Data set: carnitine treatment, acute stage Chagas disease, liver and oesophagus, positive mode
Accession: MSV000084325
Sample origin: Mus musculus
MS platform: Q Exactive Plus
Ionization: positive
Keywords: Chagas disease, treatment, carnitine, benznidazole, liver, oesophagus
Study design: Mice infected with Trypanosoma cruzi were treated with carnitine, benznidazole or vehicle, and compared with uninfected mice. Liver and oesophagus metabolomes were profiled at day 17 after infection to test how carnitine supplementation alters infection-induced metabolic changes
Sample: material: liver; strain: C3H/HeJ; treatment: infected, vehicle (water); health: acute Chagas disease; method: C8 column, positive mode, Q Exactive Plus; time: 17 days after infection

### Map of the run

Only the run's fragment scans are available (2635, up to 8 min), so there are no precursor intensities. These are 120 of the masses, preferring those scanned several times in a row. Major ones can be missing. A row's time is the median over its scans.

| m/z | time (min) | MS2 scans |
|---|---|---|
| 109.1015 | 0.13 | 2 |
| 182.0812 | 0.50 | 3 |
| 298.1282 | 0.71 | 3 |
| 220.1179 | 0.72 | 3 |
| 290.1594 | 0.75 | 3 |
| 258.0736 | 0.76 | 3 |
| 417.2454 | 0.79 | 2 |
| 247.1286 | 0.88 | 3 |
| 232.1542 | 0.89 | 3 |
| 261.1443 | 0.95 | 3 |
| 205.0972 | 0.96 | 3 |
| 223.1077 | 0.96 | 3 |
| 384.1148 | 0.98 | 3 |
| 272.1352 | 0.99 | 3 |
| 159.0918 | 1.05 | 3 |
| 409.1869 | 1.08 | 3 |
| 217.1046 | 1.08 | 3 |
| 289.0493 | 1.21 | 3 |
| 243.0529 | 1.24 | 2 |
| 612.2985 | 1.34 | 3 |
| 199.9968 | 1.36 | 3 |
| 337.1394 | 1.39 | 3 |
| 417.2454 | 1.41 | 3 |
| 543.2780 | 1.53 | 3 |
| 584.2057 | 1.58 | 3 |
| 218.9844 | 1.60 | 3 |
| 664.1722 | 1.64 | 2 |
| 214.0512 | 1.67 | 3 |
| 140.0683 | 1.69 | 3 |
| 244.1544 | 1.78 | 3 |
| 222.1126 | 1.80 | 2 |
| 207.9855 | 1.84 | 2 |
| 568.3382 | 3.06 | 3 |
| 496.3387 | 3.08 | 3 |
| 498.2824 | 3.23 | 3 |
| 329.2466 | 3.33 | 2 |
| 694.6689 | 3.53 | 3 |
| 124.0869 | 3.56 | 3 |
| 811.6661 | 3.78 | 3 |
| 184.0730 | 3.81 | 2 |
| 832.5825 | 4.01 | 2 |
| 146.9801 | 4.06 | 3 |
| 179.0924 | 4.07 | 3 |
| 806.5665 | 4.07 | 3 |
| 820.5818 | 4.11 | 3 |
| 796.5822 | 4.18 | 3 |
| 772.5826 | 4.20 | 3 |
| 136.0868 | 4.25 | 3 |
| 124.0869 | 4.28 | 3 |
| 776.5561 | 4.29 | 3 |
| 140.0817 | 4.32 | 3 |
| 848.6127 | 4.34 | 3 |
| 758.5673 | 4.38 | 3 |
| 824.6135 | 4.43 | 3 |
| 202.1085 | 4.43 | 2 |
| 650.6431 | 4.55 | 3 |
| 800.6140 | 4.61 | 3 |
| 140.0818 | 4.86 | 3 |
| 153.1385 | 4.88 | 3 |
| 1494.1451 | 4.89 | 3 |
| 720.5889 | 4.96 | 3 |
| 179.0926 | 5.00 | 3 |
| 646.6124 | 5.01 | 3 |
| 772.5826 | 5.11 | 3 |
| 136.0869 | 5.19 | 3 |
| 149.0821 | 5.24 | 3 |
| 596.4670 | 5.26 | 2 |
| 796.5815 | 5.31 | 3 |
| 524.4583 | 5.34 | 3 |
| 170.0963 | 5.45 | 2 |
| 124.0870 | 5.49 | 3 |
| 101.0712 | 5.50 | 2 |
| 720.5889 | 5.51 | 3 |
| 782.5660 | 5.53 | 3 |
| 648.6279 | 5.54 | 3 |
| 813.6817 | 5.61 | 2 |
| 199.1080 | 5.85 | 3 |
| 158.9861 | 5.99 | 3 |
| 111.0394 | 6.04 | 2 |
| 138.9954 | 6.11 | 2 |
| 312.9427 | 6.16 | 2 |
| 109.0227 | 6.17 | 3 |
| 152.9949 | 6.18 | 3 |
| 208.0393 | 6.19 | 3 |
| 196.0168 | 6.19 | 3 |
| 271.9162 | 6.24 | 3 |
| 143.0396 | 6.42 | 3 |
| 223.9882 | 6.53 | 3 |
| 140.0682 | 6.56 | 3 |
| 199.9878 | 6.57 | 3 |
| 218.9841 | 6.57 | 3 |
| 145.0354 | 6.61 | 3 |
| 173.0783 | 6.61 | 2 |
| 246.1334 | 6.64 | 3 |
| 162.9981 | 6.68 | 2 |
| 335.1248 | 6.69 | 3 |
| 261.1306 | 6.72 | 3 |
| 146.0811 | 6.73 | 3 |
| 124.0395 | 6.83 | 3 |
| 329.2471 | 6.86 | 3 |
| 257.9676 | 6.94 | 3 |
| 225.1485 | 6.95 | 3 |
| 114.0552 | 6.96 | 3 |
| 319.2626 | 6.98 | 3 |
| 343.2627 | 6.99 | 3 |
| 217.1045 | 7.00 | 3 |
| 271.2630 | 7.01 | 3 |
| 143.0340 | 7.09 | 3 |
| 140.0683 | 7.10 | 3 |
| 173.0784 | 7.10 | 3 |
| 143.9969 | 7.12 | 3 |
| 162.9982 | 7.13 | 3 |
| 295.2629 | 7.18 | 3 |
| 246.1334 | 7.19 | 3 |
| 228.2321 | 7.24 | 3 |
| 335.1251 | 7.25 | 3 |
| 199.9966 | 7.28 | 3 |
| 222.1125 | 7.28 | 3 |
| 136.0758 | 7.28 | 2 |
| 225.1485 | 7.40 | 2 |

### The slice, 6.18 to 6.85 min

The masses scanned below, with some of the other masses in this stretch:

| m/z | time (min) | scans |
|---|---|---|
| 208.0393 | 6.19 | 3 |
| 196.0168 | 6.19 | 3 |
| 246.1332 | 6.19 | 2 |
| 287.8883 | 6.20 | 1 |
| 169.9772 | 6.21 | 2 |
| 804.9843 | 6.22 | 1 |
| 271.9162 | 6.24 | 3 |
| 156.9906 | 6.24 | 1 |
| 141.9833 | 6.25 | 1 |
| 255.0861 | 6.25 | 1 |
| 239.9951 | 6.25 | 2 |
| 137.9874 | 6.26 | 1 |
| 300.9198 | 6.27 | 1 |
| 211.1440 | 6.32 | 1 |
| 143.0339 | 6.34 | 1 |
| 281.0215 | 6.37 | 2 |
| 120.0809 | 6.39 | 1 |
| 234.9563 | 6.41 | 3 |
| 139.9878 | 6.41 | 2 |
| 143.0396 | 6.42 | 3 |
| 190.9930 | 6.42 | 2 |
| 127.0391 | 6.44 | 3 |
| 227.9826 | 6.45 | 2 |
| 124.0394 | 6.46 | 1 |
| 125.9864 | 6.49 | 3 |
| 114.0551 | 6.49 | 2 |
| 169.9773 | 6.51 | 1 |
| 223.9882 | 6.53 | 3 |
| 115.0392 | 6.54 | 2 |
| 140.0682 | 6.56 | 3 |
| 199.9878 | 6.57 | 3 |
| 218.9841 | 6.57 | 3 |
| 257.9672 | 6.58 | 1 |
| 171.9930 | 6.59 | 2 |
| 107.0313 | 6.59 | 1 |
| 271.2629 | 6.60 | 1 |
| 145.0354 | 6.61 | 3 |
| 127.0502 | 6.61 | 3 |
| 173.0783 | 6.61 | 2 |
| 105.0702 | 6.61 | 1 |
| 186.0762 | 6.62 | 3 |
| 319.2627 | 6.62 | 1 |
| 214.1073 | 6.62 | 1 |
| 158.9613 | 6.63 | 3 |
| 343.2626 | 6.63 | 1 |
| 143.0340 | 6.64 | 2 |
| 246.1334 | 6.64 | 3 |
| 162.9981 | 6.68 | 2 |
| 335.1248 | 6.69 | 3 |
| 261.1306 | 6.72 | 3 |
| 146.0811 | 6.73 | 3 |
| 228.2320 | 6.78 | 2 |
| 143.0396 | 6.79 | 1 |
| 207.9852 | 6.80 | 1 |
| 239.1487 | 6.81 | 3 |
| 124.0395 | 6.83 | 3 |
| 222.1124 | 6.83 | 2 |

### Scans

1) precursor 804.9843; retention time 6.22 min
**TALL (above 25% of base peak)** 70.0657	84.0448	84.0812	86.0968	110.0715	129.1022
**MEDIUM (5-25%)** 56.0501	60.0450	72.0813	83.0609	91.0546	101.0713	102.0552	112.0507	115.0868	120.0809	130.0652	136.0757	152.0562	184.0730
Small ions: 86.0968 C5H12N+, 84.0812 C5H10N+, 84.0448 C4H6NO+, 72.0813 C4H10N+, 70.0657 C4H8N+. No formula scored well. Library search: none.

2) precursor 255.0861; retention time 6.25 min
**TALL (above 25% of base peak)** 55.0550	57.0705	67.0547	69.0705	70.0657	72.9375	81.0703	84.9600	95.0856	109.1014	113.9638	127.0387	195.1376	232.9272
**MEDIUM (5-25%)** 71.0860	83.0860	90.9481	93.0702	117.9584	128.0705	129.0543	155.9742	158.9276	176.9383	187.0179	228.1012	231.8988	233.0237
Small ions: 95.0856 C7H11+, 81.0703 C6H9+, 69.0705 C5H9+, 57.0705 C4H9+, 55.0550 C4H7+. No formula scored well. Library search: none.

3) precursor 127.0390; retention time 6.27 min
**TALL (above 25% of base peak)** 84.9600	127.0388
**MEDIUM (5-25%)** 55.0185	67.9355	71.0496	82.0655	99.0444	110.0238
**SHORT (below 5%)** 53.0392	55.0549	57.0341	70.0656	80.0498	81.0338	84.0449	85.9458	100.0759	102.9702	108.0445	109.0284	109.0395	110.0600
Losses from the precursor: CO to 99.0444, CH2O2 to 81.0338, C2H2O3 to 53.0392. Ion formula probably C6H7O3+. A better scan would help confirm this.

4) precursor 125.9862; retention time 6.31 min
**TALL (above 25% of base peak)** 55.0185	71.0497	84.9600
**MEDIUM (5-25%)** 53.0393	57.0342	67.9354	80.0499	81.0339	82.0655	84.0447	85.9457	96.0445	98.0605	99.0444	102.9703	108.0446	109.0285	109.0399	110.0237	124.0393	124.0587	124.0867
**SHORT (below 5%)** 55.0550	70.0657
No formula scored well. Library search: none.

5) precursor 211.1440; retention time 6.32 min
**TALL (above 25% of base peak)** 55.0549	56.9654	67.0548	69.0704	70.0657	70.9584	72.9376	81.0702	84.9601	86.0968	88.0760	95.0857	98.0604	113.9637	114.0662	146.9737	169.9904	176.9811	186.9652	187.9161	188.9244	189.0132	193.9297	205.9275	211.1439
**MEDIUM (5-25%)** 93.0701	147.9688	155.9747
Assigned ions: 98.0604 C5H8NO+, 86.0968 C5H12N+, 81.0702 C6H9+, 70.0657 C4H8N+. Ion formula probably C11H19N2O2+.

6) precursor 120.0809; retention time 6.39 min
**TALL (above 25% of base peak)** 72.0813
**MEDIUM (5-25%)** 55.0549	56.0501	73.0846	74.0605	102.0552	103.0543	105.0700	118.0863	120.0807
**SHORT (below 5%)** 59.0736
Assigned ions: 103.0543 C8H7+, 56.0501 C3H6N+, 55.0549 C4H7+. Ion formula C8H10N+; adduct and structure open.

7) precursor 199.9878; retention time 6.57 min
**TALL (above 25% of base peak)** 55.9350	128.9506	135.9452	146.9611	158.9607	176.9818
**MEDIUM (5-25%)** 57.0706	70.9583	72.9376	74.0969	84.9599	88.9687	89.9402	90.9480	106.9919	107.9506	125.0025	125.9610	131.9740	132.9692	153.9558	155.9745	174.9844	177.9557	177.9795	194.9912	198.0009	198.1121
Reads as inorganic or metal-containing ion. (p = 0.80)

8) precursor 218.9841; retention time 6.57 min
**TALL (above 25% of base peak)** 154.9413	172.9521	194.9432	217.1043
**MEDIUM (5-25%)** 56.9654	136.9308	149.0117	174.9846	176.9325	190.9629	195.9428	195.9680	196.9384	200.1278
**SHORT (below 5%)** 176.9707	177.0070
Reads as inorganic or metal-containing ion. A better scan would help confirm this. (p = 0.78)

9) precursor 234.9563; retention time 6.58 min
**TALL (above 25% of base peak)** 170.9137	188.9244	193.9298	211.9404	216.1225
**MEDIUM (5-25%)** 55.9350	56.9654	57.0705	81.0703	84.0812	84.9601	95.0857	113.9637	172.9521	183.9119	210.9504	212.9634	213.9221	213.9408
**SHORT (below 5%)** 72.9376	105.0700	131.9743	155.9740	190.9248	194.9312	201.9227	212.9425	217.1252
Reads as inorganic or metal-containing ion. (p = 0.80)

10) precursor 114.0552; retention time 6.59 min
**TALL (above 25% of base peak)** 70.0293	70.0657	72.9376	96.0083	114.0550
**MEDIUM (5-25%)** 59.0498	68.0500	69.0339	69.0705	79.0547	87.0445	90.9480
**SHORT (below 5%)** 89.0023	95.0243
Losses from the precursor: HCN to 87.0445, CO2 to 70.0657, CH2O2 to 68.0500. Likely formula C5H7NO2 ([M+H]+, ion C5H8NO2+). (p = 0.84)

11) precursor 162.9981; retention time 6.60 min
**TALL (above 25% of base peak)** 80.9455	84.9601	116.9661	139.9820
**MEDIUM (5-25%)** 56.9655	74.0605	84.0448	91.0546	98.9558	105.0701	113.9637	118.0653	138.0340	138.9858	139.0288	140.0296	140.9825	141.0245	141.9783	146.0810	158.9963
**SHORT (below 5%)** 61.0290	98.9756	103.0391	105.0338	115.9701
Reads as inorganic or metal-containing ion. (p = 0.80)

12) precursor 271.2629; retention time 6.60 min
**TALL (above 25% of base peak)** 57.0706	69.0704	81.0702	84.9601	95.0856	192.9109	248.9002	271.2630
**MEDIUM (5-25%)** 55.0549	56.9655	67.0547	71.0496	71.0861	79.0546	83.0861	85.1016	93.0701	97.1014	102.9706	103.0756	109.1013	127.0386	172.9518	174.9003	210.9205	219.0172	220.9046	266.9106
Fragments: 81.0702 C6H9+, 57.0706 C4H9+. Likely formula C17H34O2 ([M+H]+, ion C17H35O2+). (p = 0.80). Class: Fatty Acyls.
Candidates for C17H34O2 [M+H]+, with the chance of each:
  FA 17:0, CCCCCCCCCCCCCCCCC(=O)O, p=0.06
  Methyl hexadecanoate, CCCCCCCCCCCCCCCC(=O)OC, p=0.05
  something else, p=0.89

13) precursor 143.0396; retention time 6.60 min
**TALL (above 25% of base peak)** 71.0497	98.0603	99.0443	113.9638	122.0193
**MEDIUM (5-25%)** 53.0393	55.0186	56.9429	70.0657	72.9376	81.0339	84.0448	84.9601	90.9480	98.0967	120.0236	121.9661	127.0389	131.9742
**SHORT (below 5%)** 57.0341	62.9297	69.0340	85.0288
Reads as inorganic or metal-containing ion. A better scan would help confirm this. (p = 0.78)

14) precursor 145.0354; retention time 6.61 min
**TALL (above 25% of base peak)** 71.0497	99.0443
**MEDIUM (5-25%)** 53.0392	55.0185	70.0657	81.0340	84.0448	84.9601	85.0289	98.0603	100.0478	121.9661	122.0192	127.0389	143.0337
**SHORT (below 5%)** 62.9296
Small ions: 84.0448 C4H6NO+. No formula scored well. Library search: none.

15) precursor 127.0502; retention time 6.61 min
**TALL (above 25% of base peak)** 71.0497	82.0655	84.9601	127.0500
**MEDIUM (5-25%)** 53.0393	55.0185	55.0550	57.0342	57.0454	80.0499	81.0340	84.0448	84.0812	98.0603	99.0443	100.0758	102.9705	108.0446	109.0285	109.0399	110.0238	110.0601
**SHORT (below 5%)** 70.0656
Losses from the precursor: NH3 to 110.0238, HNCO to 84.0448. Assigned ions: 110.0238 C5H4NO2+, 84.0448 C4H6NO+, 71.0497 C4H7O+, 55.0550 C4H7+, 55.0185 C3H3O+, 53.0393 C4H5+. Likely formula C5H6N2O2 ([M+H]+, ion C5H7N2O2+).

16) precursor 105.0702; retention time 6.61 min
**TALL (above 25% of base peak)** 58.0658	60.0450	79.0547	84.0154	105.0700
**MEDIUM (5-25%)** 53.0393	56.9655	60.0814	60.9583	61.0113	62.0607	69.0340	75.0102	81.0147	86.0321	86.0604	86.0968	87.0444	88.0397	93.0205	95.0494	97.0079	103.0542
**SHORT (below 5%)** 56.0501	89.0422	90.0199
Ion formula probably C8H9+. Possibly formed in the source. Some main peaks are unassigned, so the spectrum may be mixed.

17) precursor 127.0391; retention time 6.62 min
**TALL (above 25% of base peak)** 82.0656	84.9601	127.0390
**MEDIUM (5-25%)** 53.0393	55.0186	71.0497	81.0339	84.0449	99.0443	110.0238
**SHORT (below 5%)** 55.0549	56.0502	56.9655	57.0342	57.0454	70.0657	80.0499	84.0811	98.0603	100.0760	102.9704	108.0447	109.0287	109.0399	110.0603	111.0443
Losses from the precursor: CO to 99.0443, CH2O2 to 81.0339, C2H2O3 to 53.0393. Ion formula probably C6H7O3+. A better scan would help confirm this.

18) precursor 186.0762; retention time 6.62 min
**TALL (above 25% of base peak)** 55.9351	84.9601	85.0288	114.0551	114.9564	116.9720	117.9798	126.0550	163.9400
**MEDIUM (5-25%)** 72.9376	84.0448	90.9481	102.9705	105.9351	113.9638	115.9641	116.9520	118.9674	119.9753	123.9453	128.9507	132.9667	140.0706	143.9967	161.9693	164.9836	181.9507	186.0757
Losses from the precursor: CH2O2 to 140.0706, C2H4O2 to 126.0550. Ion formula probably C8H12NO4+. Another ion of the same compound would help confirm this. Some main peaks are unassigned, so the spectrum may be mixed.

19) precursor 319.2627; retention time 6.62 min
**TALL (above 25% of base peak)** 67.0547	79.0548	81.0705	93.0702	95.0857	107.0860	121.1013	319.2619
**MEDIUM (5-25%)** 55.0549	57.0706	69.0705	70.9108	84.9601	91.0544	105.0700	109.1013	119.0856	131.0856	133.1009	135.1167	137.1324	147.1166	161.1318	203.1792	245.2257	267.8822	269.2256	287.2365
Losses from the precursor: CH4O to 287.2365. Tentatively the lipid FA 20:3;O methyl ester (C21H36O3, [M+H-H2O]+). (p = 0.73)

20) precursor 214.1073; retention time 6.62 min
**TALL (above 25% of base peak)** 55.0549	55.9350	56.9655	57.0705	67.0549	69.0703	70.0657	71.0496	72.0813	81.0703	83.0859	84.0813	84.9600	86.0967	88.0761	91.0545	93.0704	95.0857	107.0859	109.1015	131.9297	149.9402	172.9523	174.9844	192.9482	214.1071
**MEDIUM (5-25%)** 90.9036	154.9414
Ion formula probably C10H16NO4+. (p = 0.73)

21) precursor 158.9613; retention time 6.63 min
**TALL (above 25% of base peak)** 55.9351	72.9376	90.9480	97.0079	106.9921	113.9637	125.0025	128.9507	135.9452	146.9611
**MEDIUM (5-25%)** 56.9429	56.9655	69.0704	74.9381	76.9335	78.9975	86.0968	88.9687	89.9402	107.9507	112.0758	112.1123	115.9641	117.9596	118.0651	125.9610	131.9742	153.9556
Reads as salt cluster ion. (p = 0.80)

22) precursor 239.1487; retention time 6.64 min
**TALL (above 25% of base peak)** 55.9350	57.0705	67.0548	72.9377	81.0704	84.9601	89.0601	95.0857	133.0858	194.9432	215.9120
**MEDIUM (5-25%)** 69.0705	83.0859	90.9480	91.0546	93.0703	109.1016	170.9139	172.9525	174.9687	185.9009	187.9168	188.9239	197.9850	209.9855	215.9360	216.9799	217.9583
Ion formula probably C10H23O6+. A better scan would help confirm this. Some main peaks are unassigned, so the spectrum may be mixed.

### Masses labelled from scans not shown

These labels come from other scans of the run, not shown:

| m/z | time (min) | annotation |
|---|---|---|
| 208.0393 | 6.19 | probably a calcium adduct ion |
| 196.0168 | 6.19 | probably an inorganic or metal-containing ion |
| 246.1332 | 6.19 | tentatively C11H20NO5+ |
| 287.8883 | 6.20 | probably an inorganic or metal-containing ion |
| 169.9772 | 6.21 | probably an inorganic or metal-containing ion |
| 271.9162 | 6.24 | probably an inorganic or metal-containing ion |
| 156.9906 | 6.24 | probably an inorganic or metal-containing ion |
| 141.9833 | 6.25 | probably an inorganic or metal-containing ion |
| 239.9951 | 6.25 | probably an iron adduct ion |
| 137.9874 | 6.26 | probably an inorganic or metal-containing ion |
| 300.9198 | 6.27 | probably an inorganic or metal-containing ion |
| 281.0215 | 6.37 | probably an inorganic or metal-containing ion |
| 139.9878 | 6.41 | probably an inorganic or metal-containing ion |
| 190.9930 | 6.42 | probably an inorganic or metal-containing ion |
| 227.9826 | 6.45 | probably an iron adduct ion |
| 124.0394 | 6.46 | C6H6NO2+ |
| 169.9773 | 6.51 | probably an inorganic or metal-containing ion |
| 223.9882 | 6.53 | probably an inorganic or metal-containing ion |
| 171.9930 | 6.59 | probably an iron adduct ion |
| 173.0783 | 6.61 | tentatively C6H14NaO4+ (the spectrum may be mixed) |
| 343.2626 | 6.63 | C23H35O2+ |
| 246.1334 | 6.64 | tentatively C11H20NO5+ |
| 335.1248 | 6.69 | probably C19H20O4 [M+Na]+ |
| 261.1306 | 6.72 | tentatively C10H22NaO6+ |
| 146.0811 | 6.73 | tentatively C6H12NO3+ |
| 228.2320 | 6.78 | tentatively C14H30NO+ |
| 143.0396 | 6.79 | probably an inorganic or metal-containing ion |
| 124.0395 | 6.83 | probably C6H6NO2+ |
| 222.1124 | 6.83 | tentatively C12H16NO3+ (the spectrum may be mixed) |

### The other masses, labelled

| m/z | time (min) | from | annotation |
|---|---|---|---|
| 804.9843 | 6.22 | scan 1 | unassigned |
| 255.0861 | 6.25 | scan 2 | unassigned |
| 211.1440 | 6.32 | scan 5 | tentatively C11H19N2O2+ |
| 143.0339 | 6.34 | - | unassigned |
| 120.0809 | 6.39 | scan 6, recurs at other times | probably C8H10N+ (perhaps background, or a peak's tail) |
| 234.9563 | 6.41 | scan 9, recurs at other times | probably an inorganic or metal-containing ion (perhaps background, or a peak's tail) |
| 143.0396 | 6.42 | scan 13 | probably an inorganic or metal-containing ion |
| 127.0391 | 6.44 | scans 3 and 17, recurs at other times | tentatively C6H7O3+ (perhaps background, or a peak's tail) |
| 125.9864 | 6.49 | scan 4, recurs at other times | unassigned (perhaps background, or a peak's tail) |
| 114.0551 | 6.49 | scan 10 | probably C5H7NO2 [M+H]+ |
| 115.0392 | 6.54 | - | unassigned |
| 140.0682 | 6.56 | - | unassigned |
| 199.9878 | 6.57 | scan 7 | probably an inorganic or metal-containing ion |
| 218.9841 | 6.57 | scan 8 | probably an inorganic or metal-containing ion |
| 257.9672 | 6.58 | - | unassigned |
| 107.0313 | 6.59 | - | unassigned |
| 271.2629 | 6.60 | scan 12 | probably C17H34O2 [M+H]+ |
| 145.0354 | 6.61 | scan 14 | unassigned |
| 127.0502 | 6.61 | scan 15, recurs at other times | probably C5H6N2O2 [M+H]+ (perhaps background, or a peak's tail) |
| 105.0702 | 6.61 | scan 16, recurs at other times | tentatively C8H9+ (the spectrum may be mixed) (perhaps background, or a peak's tail) |
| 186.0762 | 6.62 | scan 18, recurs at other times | tentatively C8H12NO4+ (the spectrum may be mixed) (perhaps background, or a peak's tail) |
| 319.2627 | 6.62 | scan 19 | tentatively FA 20:3;O methyl ester, C21H36O3 [M+H-H2O]+ |
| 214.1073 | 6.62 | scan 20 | tentatively C10H16NO4+ |
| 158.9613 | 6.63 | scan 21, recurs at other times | probably a salt cluster ion (perhaps background, or a peak's tail) |
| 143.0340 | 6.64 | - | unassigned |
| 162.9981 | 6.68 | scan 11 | probably an inorganic or metal-containing ion |
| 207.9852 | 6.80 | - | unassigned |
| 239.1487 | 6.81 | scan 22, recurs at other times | tentatively C10H23O6+ (the spectrum may be mixed) (perhaps background, or a peak's tail) |